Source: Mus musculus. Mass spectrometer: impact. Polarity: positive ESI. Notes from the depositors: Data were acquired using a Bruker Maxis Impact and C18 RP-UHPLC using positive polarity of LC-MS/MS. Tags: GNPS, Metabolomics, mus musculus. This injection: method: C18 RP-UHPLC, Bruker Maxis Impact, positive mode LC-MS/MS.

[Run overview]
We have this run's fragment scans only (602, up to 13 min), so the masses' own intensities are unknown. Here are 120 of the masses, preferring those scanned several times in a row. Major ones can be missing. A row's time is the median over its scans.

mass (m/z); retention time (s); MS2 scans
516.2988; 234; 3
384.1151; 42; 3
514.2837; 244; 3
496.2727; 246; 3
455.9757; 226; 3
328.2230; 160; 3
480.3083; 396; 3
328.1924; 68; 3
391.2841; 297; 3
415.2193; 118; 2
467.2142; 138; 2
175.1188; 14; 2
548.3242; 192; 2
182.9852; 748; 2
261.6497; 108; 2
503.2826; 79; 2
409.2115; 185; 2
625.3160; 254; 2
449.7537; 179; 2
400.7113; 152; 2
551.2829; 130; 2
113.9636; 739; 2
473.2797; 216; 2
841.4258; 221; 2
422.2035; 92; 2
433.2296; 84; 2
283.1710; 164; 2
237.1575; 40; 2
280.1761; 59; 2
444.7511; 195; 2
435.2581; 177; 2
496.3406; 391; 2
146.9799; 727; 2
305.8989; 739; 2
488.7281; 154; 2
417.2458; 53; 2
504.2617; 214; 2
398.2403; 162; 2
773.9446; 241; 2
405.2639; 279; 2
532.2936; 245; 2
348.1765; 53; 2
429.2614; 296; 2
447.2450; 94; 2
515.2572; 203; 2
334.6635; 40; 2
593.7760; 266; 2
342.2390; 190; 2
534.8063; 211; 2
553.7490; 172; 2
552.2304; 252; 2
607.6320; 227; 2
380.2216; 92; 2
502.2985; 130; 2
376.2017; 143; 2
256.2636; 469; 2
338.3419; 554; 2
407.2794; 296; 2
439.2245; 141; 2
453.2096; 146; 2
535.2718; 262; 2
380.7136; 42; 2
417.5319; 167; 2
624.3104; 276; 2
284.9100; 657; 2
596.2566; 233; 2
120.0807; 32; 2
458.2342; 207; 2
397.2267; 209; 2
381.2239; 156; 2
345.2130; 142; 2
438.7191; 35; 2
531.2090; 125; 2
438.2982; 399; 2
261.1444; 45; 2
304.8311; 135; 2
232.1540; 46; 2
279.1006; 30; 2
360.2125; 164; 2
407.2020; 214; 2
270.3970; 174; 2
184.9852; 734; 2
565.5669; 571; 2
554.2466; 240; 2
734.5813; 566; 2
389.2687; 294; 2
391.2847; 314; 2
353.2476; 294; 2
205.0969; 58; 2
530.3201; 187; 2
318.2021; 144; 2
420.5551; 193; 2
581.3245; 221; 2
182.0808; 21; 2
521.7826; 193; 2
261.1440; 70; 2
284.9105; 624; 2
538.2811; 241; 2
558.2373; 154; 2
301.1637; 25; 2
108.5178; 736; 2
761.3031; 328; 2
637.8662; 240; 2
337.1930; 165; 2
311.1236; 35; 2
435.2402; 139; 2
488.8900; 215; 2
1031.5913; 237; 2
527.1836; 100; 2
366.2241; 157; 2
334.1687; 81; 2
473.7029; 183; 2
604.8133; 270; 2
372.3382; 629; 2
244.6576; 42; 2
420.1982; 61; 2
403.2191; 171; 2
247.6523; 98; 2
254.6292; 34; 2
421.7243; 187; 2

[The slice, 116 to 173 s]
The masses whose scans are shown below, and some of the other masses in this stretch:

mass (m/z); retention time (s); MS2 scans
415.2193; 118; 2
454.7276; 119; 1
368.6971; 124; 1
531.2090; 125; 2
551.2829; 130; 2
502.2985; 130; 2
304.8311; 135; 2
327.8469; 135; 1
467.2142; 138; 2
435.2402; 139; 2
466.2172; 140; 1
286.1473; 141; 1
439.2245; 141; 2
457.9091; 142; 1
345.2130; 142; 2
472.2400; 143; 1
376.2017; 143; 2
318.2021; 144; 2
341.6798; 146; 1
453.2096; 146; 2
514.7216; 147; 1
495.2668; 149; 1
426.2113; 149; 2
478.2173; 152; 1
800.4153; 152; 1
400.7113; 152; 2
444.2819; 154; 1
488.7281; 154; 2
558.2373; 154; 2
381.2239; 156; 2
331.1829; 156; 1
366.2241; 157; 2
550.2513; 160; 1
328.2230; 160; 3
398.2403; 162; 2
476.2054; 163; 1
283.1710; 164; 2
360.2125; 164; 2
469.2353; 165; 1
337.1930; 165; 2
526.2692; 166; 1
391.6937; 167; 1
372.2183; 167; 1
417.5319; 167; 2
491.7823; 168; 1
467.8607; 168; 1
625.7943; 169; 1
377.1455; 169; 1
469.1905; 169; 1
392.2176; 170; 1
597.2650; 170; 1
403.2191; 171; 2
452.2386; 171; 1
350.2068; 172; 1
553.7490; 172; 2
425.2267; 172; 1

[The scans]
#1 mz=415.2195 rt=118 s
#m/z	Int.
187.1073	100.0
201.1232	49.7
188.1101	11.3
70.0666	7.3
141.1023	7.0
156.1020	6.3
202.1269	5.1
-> Likely formula C18H30N4O7 ([M+H]+, ion C18H31N4O7+). Confidence 0.99. Class: Polypeptides.
Peaks:
  141.1023 C7H13N2O+
  156.1020 C8H14NO2+
  187.1073 C8H15N2O3+
  201.1232 C9H17N2O3+
Possible structures for C18H30N4O7 [M+H]+ (probability):
  CCC(C)C(NC(=O)C(N)CC(=O)O)C(=O)N1CCCC1C(=O)NC(C)C(=O)O (in silico) 0.08
  CC(C)CC(NC(=O)C(N)CC(=O)O)C(=O)N1CCCC1C(=O)NC(C)C(=O)O (in silico) 0.04
  none of these 0.88

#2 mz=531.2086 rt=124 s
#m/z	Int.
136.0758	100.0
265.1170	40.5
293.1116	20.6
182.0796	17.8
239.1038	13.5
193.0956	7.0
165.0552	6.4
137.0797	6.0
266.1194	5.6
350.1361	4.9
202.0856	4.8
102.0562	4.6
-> Likely formula C25H30N4O9 ([M+H]+, ion C25H31N4O9+). Confidence 1.00. Class: Polypeptides.
Peaks:
  136.0758 C8H10NO+
  165.0552 C9H9O3+
  182.0796 C7H10N4O2+•
  202.0856 C12H12NO2+
  265.1170 C13H17N2O4+
Possible structures for C25H30N4O9 [M+H]+ (probability):
  NC(Cc1ccc(O)cc1)C(=O)NC(CCC(=O)O)C(=O)NCC(=O)NC(Cc1ccc(O)cc1)C(=O)O (in silico) 0.21
  none of these 0.79

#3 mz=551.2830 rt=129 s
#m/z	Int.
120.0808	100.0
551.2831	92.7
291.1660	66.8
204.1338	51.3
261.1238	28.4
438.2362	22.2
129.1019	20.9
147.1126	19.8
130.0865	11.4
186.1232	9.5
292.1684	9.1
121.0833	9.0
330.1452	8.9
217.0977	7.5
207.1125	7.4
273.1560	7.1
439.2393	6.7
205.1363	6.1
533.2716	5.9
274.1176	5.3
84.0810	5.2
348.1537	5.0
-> Likely formula C25H38N6O8 ([M+H]+, ion C25H39N6O8+). Confidence 0.98. Class: Polypeptides.
Peaks:
  84.0810 C5H10N+
  130.0865 C6H12NO2+
  147.1126 C6H15N2O2+
  186.1232 C8H16N3O2+
  204.1338 C8H18N3O3+
  207.1125 C11H15N2O2+
  217.0977 C12H13N2O2+
  261.1238 C14H17N2O3+
  273.1560 C11H21N4O4+
  274.1176 C14H16N3O3+
  291.1660 C11H23N4O5+
  330.1452 C17H20N3O4+
  533.2716 C25H37N6O7+
  551.2831 C25H39N6O8+ precursor
Possible structures for C25H38N6O8 [M+H]+ (probability):
  CC(=O)NC(C)C(=O)NC(Cc1ccccc1)C(=O)NC(CO)C(=O)NCC(=O)NC(CCCCN)C(=O)O (in silico) 0.23
  none of these 0.77

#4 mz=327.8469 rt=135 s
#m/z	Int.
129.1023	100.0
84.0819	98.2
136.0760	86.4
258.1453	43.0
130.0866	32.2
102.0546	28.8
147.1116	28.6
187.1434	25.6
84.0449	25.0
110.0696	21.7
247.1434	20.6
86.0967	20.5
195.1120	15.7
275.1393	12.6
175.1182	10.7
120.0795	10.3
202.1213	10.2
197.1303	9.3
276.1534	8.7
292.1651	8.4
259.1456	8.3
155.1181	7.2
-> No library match. No confident formula. Low-mass fragments fit 102.0546 C4H8NO2+, 86.0967 C5H12N+. Often a marker: 86.0967 (leucine or isoleucine immonium); isomers are possible.

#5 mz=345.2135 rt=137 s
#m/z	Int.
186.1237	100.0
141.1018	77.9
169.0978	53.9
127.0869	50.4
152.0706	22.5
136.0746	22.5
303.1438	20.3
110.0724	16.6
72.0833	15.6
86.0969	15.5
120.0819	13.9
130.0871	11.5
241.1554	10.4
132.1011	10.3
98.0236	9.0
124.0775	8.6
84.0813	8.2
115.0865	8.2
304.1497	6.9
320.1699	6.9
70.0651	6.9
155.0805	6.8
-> Likely formula C15H28N4O5 ([M+H]+, ion C15H29N4O5+). Confidence 0.95.
Peaks:
  70.0651 C4H8N+
  84.0813 C5H10N+
  86.0969 C5H12N+
  98.0236 C4H4NO2+
  115.0865 C5H11N2O+
  127.0869 C6H11N2O+
  132.1011 C6H14NO2+
  141.1018 C7H13N2O+
  152.0706 C8H10NO2+
  155.0805 C7H11N2O2+
  169.0978 C8H13N2O2+
  186.1237 C8H16N3O2+
Possible structures for C15H28N4O5 [M+H]+ (probability):
  Asn-Val-Leu, CC(C)CC(NC(=O)C(NC(=O)C(N)CC(N)=O)C(C)C)C(=O)O 0.19
  Asn-Val-Ile, CCC(C)C(NC(=O)C(NC(=O)C(N)CC(N)=O)C(C)C)C(=O)O 0.05
  none of these 0.76

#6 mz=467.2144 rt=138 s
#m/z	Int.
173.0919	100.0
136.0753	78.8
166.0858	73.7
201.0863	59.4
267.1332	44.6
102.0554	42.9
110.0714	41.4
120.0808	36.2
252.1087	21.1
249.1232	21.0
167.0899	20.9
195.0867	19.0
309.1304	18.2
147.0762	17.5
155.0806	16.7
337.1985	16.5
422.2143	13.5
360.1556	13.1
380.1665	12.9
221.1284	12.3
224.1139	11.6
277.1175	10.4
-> Likely formula C21H30N4O8 ([M+H]+, ion C21H31N4O8+). Confidence 0.95. Class: Polypeptides.
Peaks:
  102.0554 C4H8NO2+
  110.0714 C5H8N3+
  136.0753 C8H10NO+
  147.0762 C5H11N2O3+
  155.0806 C7H11N2O2+
  166.0858 C9H12NO2+
  173.0919 C7H13N2O3+
  201.0863 C8H13N2O4+
  221.1284 C12H17N2O2+
  249.1232 C13H17N2O3+
  267.1332 C13H19N2O4+
  277.1175 C14H17N2O4+
  337.1985 C17H27N3O4+•
  360.1556 C18H22N3O5+
  422.2143 C20H30N4O6+•
Possible structures for C21H30N4O8 [M+H]+ (probability):
  CC(N)C(=O)NC(CCC(=O)O)C(=O)NC(C(=O)NC(Cc1ccccc1)C(=O)O)C(C)O 0.22
  none of these 0.78

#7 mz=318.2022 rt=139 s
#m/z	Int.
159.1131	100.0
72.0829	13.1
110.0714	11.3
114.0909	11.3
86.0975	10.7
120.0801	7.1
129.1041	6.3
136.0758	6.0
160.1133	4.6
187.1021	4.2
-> Likely formula C14H27N3O5 ([M+H]+, ion C14H28N3O5+). Confidence 0.98. Class: Carboxylic acids and derivatives.
Peaks:
  110.0714 C5H8N3+
  114.0909 C6H12NO+
  136.0758 C8H10NO+
  159.1131 C7H15N2O2+
Possible structures for C14H27N3O5 [M+H]+ (probability):
  Ser-Val-Leu, CC(C)CC(NC(=O)C(NC(=O)C(N)CO)C(C)C)C(=O)O 0.14
  Ser-Val-Ile, CCC(C)C(NC(=O)C(NC(=O)C(N)CO)C(C)C)C(=O)O 0.07
  none of these 0.79

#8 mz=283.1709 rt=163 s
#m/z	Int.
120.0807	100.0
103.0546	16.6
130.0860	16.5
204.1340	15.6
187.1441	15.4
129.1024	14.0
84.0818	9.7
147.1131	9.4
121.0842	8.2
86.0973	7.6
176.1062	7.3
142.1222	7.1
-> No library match. No confident formula. Low-mass fragments fit 103.0546 C8H7+.

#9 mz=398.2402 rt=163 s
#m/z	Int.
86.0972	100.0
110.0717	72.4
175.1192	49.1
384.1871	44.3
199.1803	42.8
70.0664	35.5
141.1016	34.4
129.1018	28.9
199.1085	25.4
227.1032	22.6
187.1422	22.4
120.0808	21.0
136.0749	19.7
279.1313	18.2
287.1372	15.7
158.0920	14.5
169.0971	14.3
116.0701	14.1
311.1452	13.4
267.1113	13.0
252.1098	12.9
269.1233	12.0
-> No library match. No confident formula. Low-mass fragments fit 169.0971 C8H13N2O2+, 158.0920 C6H12N3O2+, 141.1016 C7H13N2O+, 116.0701 C5H10NO2+.

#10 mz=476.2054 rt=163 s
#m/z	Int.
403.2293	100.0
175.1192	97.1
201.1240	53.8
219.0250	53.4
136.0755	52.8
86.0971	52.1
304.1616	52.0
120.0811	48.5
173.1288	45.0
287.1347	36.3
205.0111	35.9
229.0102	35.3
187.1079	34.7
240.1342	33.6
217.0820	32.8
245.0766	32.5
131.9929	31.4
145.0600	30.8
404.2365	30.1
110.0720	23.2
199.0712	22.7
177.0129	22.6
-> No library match. No confident formula. Low-mass fragments fit 136.0755 C8H10NO+. Often a marker: 136.0755 (tyrosine immonium); isomers are possible.

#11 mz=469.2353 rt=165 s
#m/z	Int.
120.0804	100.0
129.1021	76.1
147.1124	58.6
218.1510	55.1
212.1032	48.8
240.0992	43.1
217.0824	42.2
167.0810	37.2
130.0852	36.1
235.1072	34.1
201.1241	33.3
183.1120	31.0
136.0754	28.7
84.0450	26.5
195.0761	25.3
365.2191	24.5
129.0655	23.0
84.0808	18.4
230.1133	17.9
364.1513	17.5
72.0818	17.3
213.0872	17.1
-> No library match. No confident formula. Low-mass fragments fit 167.0810 C8H11N2O2+, 147.1124 C6H15N2O2+, 136.0754 C8H10NO+, 129.0655 C5H9N2O2+, 84.0808 C5H10N+. Often a marker: 136.0754 (tyrosine immonium), 84.0808 (lysine or pipecolate immonium); isomers are possible.

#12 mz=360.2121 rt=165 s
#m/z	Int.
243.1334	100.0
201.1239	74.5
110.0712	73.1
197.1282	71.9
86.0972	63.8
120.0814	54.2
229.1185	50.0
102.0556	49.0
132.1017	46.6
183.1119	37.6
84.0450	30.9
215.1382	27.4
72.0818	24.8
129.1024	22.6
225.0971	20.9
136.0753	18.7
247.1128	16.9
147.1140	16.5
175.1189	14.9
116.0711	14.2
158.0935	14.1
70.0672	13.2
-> Likely formula C16H29N3O6 ([M+H]+, ion C16H30N3O6+). Confidence 0.97.
Peaks:
  84.0450 C4H6NO+
  86.0972 C5H12N+
  102.0556 C4H8NO2+
  110.0712 C5H8N3+
  116.0711 C5H10NO2+
  132.1017 C6H14NO2+
  136.0753 C8H10NO+
  183.1119 C9H15N2O2+
  197.1282 C10H17N2O2+
  201.1239 C9H17N2O3+
  215.1382 C10H19N2O3+
  229.1185 C10H17N2O4+
  243.1334 C11H19N2O4+
Possible structures for C16H29N3O6 [M+H]+ (probability):
  Val-Glu-Leu, CC(C)CC(NC(=O)C(CCC(=O)O)NC(=O)C(N)C(C)C)C(=O)O 0.11
  Glu-Leu-Val, CC(C)CC(NC(=O)C(N)CCC(=O)O)C(=O)NC(C(=O)O)C(C)C 0.06
  Val-Glu-Ile, CCC(C)C(NC(=O)C(CCC(=O)O)NC(=O)C(N)C(C)C)C(=O)O 0.06
  Glu-Val-Leu, CC(C)CC(NC(=O)C(NC(=O)C(N)CCC(=O)O)C(C)C)C(=O)O 0.04
  Glu-Ile-Val, CCC(C)C(NC(=O)C(N)CCC(=O)O)C(=O)NC(C(=O)O)C(C)C 0.03
  none of these 0.70

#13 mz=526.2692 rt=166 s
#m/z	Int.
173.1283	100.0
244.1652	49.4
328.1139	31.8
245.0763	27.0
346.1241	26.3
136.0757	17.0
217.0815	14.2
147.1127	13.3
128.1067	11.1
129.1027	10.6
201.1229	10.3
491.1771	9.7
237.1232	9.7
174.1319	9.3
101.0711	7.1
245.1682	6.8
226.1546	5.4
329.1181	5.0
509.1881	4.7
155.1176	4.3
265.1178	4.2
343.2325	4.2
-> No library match. No confident formula. Low-mass fragments fit 173.1283 C8H17N2O2+, 147.1127 C6H15N2O2+, 136.0757 C8H10NO+, 128.1067 C7H14NO+, 101.0711 C4H9N2O+. Often a marker: 136.0757 (tyrosine immonium); isomers are possible.

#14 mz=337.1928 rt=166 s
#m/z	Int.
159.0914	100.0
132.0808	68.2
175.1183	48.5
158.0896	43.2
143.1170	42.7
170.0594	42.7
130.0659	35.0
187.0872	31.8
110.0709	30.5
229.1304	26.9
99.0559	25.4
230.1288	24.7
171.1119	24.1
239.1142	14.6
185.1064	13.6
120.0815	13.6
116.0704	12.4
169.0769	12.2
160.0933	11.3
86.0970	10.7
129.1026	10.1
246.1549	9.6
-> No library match. No confident formula. Low-mass fragments fit 159.0914 C10H11N2+, 132.0808 C9H10N+, 116.0704 C5H10NO2+, 110.0709 C5H8N3+. Often a marker: 159.0914 (tryptophan immonium), 110.0709 (histidine immonium); isomers are possible.

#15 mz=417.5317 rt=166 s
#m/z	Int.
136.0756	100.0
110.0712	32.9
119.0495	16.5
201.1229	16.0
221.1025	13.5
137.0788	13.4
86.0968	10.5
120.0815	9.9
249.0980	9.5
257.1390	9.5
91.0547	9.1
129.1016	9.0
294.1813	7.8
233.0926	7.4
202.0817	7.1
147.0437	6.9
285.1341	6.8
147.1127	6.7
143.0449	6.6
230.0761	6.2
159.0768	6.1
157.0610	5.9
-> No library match. No confident formula. Low-mass fragments fit 157.0610 C6H9N2O3+, 147.1127 C6H15N2O2+, 143.0449 C5H7N2O3+, 136.0756 C8H10NO+, 110.0712 C5H8N3+, 86.0968 C5H12N+. Often a marker: 136.0756 (tyrosine immonium), 110.0712 (histidine immonium); isomers are possible.

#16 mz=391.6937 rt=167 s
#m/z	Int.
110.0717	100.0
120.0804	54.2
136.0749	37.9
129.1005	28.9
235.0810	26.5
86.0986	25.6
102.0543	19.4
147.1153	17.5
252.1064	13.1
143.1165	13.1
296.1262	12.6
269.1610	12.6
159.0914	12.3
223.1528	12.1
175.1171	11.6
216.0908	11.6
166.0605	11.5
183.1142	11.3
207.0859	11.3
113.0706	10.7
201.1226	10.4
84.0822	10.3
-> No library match. No confident formula. Low-mass fragments fit 166.0605 C7H8N3O2+, 159.0914 C10H11N2+, 113.0706 C5H9N2O+, 102.0543 C4H8NO2+.

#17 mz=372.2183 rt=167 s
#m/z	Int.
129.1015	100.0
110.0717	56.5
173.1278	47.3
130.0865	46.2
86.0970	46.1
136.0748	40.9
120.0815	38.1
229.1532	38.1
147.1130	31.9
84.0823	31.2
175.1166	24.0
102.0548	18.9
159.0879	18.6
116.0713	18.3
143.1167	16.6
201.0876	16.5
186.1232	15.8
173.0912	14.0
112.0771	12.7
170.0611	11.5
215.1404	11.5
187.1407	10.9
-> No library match. No confident formula. Low-mass fragments fit 147.1130 C6H15N2O2+, 130.0865 C6H12NO2+, 102.0548 C4H8NO2+.

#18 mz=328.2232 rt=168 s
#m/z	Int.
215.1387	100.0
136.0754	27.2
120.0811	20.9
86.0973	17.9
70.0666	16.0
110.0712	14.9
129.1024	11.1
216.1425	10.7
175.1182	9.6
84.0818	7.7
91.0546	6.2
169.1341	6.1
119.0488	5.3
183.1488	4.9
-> Likely formula C16H29N3O4 ([M+H]+, ion C16H30N3O4+). Confidence 0.97.
Peaks:
  86.0973 C5H12N+
  91.0546 C7H7+
  110.0712 C5H8N3+
  119.0488 C8H7O+
  136.0754 C8H10NO+
  169.1341 C9H17N2O+
  183.1488 C10H19N2O+
  215.1387 C10H19N2O3+
Possible structures for C16H29N3O4 [M+H]+ (probability):
  Leu-Pro-Val, CC(C)CC(N)C(=O)N1CCCC1C(=O)NC(C(=O)O)C(C)C 0.27
  Ile-Pro-Val, CCC(C)C(N)C(=O)N1CCCC1C(=O)NC(C(=O)O)C(C)C 0.23
  none of these 0.50

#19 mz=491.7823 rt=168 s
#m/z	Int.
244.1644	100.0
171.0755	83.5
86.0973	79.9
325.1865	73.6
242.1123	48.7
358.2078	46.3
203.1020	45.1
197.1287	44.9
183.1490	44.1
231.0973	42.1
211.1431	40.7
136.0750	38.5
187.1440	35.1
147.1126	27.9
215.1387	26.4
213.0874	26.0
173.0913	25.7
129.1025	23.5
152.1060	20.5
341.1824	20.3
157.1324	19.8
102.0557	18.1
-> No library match. No confident formula. Low-mass fragments fit 173.0913 C7H13N2O3+, 147.1126 C6H15N2O2+.

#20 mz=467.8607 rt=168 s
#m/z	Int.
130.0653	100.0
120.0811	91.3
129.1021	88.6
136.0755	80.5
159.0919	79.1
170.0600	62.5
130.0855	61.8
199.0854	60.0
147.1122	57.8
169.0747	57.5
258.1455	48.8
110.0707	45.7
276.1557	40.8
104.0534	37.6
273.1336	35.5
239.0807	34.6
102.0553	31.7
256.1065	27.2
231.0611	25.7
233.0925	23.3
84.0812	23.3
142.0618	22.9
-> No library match. No confident formula. Low-mass fragments fit 159.0919 C10H11N2+, 147.1122 C6H15N2O2+, 136.0755 C8H10NO+, 130.0855 C6H12NO2+, 130.0653 C9H8N+, 110.0707 C5H8N3+, 102.0553 C4H8NO2+. Often a marker: 159.0919 (tryptophan immonium), 136.0755 (tyrosine immonium), 130.0653 (indole methylene); isomers are possible.

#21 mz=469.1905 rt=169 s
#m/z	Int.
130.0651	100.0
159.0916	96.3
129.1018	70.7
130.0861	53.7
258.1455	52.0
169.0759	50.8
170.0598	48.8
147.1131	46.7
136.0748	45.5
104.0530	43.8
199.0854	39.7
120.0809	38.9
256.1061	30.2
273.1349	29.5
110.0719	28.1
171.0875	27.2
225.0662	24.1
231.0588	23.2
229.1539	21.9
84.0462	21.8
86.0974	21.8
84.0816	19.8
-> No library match. No confident formula. Low-mass fragments fit 171.0875 C6H11N4O2+, 159.0916 C10H11N2+, 147.1131 C6H15N2O2+, 130.0861 C6H12NO2+, 130.0651 C9H8N+. Often a marker: 159.0916 (tryptophan immonium), 130.0651 (indole methylene); isomers are possible.

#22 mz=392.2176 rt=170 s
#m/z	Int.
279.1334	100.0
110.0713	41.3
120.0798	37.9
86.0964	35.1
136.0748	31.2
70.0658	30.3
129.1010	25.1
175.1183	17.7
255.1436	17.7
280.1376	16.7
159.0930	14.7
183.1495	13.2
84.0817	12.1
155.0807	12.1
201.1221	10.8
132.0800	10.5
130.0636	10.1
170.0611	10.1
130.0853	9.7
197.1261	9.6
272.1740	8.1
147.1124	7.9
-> Likely formula C20H29N3O5 ([M+H]+, ion C20H30N3O5+). Confidence 0.90.
Peaks:
  70.0658 C4H8N+
  86.0964 C5H12N+
  110.0713 C5H8N3+
  130.0853 C6H12NO2+
  132.0800 C9H10N+
  136.0748 C8H10NO+
  147.1124 C6H15N2O2+
  155.0807 C7H11N2O2+
  183.1495 C10H19N2O+
  201.1221 C9H17N2O3+
  279.1334 C14H19N2O4+
Possible structures for C20H29N3O5 [M+H]+ (probability):
  Ile-Pro-Tyr, CCC(C)C(N)C(=O)N1CCCC1C(=O)NC(Cc1ccc(O)cc1)C(=O)O 0.06
  Leu-Pro-Tyr, CC(C)CC(N)C(=O)N1CCCC1C(=O)NC(Cc1ccc(O)cc1)C(=O)O 0.06
  none of these 0.88

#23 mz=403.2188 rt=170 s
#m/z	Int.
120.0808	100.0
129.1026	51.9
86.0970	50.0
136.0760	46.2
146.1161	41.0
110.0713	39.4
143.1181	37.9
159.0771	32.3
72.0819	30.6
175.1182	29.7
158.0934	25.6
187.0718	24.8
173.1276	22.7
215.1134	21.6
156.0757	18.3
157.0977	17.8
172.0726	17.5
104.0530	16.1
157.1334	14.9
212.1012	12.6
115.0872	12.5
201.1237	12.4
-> Tentative composition C17H31N4O7+. The call may need more than this one scan. Confidence 0.61.
Peaks:
  86.0970 C5H12N+
  110.0713 C5H8N3+
  115.0872 C5H11N2O+
  136.0760 C8H10NO+
  143.1181 C7H15N2O+
  156.0757 C6H10N3O2+
  157.0977 C7H13N2O2+
  157.1334 C8H17N2O+
  159.0771 C6H11N2O3+
  173.1276 C8H17N2O2+
  175.1182 C6H15N4O2+
  187.0718 C7H11N2O4+
  201.1237 C9H17N2O3+
  215.1134 C8H15N4O3+

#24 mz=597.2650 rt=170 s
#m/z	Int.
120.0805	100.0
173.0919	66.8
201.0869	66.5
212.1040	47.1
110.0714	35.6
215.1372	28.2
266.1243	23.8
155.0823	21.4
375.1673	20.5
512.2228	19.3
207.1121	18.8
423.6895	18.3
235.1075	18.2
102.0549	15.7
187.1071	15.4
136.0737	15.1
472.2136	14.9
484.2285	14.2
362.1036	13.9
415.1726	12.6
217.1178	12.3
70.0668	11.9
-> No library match. No confident formula. Low-mass fragments fit 173.0919 C7H13N2O3+, 110.0714 C5H8N3+, 102.0549 C4H8NO2+. Often a marker: 110.0714 (histidine immonium); isomers are possible.

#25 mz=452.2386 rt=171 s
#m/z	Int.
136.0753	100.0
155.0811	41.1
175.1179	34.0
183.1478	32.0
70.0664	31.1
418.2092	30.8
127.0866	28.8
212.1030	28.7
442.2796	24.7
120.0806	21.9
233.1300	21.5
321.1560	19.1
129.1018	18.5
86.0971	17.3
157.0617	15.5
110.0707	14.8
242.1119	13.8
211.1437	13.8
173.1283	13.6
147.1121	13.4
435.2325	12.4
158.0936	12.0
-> Tentative composition C20H35N3NaO7+. This ion alone may not settle the call. Confidence 0.54.
Peaks:
  86.0971 C5H12N+
  110.0707 C5H8N3+
  127.0866 C6H11N2O+
  136.0753 C8H10NO+
  147.1121 C6H15N2O2+
  155.0811 C7H11N2O2+
  157.0617 C9H10NaO+
  158.0936 C9H13NNa+
  173.1283 C8H17N2O2+
  211.1437 C11H19N2O2+
  212.1030 C9H14N3O3+
  435.2325 C20H34N3NaO6+•

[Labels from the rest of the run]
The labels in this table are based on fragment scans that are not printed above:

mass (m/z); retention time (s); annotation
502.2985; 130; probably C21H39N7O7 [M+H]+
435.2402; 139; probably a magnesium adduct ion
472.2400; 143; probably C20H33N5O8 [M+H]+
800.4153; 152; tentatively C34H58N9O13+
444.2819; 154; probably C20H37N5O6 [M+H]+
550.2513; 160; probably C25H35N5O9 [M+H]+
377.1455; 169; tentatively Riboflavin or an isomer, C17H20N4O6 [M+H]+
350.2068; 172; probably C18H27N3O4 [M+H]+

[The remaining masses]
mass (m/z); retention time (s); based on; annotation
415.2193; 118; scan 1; probably C18H30N4O7 [M+H]+
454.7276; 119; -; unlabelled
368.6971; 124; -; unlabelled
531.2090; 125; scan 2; probably C25H30N4O9 [M+H]+
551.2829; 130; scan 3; probably C25H38N6O8 [M+H]+
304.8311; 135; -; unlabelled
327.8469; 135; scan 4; unlabelled
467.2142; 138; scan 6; probably C21H30N4O8 [M+H]+
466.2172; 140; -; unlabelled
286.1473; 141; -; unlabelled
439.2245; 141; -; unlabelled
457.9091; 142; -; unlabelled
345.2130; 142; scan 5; probably C15H28N4O5 [M+H]+
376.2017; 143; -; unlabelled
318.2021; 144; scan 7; probably C14H27N3O5 [M+H]+
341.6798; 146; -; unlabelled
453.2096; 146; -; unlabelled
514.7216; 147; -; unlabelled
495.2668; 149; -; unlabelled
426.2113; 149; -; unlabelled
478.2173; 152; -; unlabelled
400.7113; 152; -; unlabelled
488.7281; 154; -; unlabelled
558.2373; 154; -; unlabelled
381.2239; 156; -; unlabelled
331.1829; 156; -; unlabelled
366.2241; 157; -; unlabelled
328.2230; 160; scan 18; probably C16H29N3O4 [M+H]+
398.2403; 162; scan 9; unlabelled
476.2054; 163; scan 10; unlabelled
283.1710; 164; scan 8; unlabelled
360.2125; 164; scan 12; probably C16H29N3O6 [M+H]+
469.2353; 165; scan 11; unlabelled
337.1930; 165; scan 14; unlabelled
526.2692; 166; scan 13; unlabelled
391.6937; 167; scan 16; unlabelled
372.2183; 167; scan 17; unlabelled
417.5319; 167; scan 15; unlabelled
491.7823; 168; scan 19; unlabelled
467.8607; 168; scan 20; unlabelled
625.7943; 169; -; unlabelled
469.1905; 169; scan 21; unlabelled
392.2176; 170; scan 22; probably C20H29N3O5 [M+H]+
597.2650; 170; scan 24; unlabelled
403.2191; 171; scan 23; tentatively C17H31N4O7+
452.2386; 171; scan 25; tentatively C20H35N3NaO7+
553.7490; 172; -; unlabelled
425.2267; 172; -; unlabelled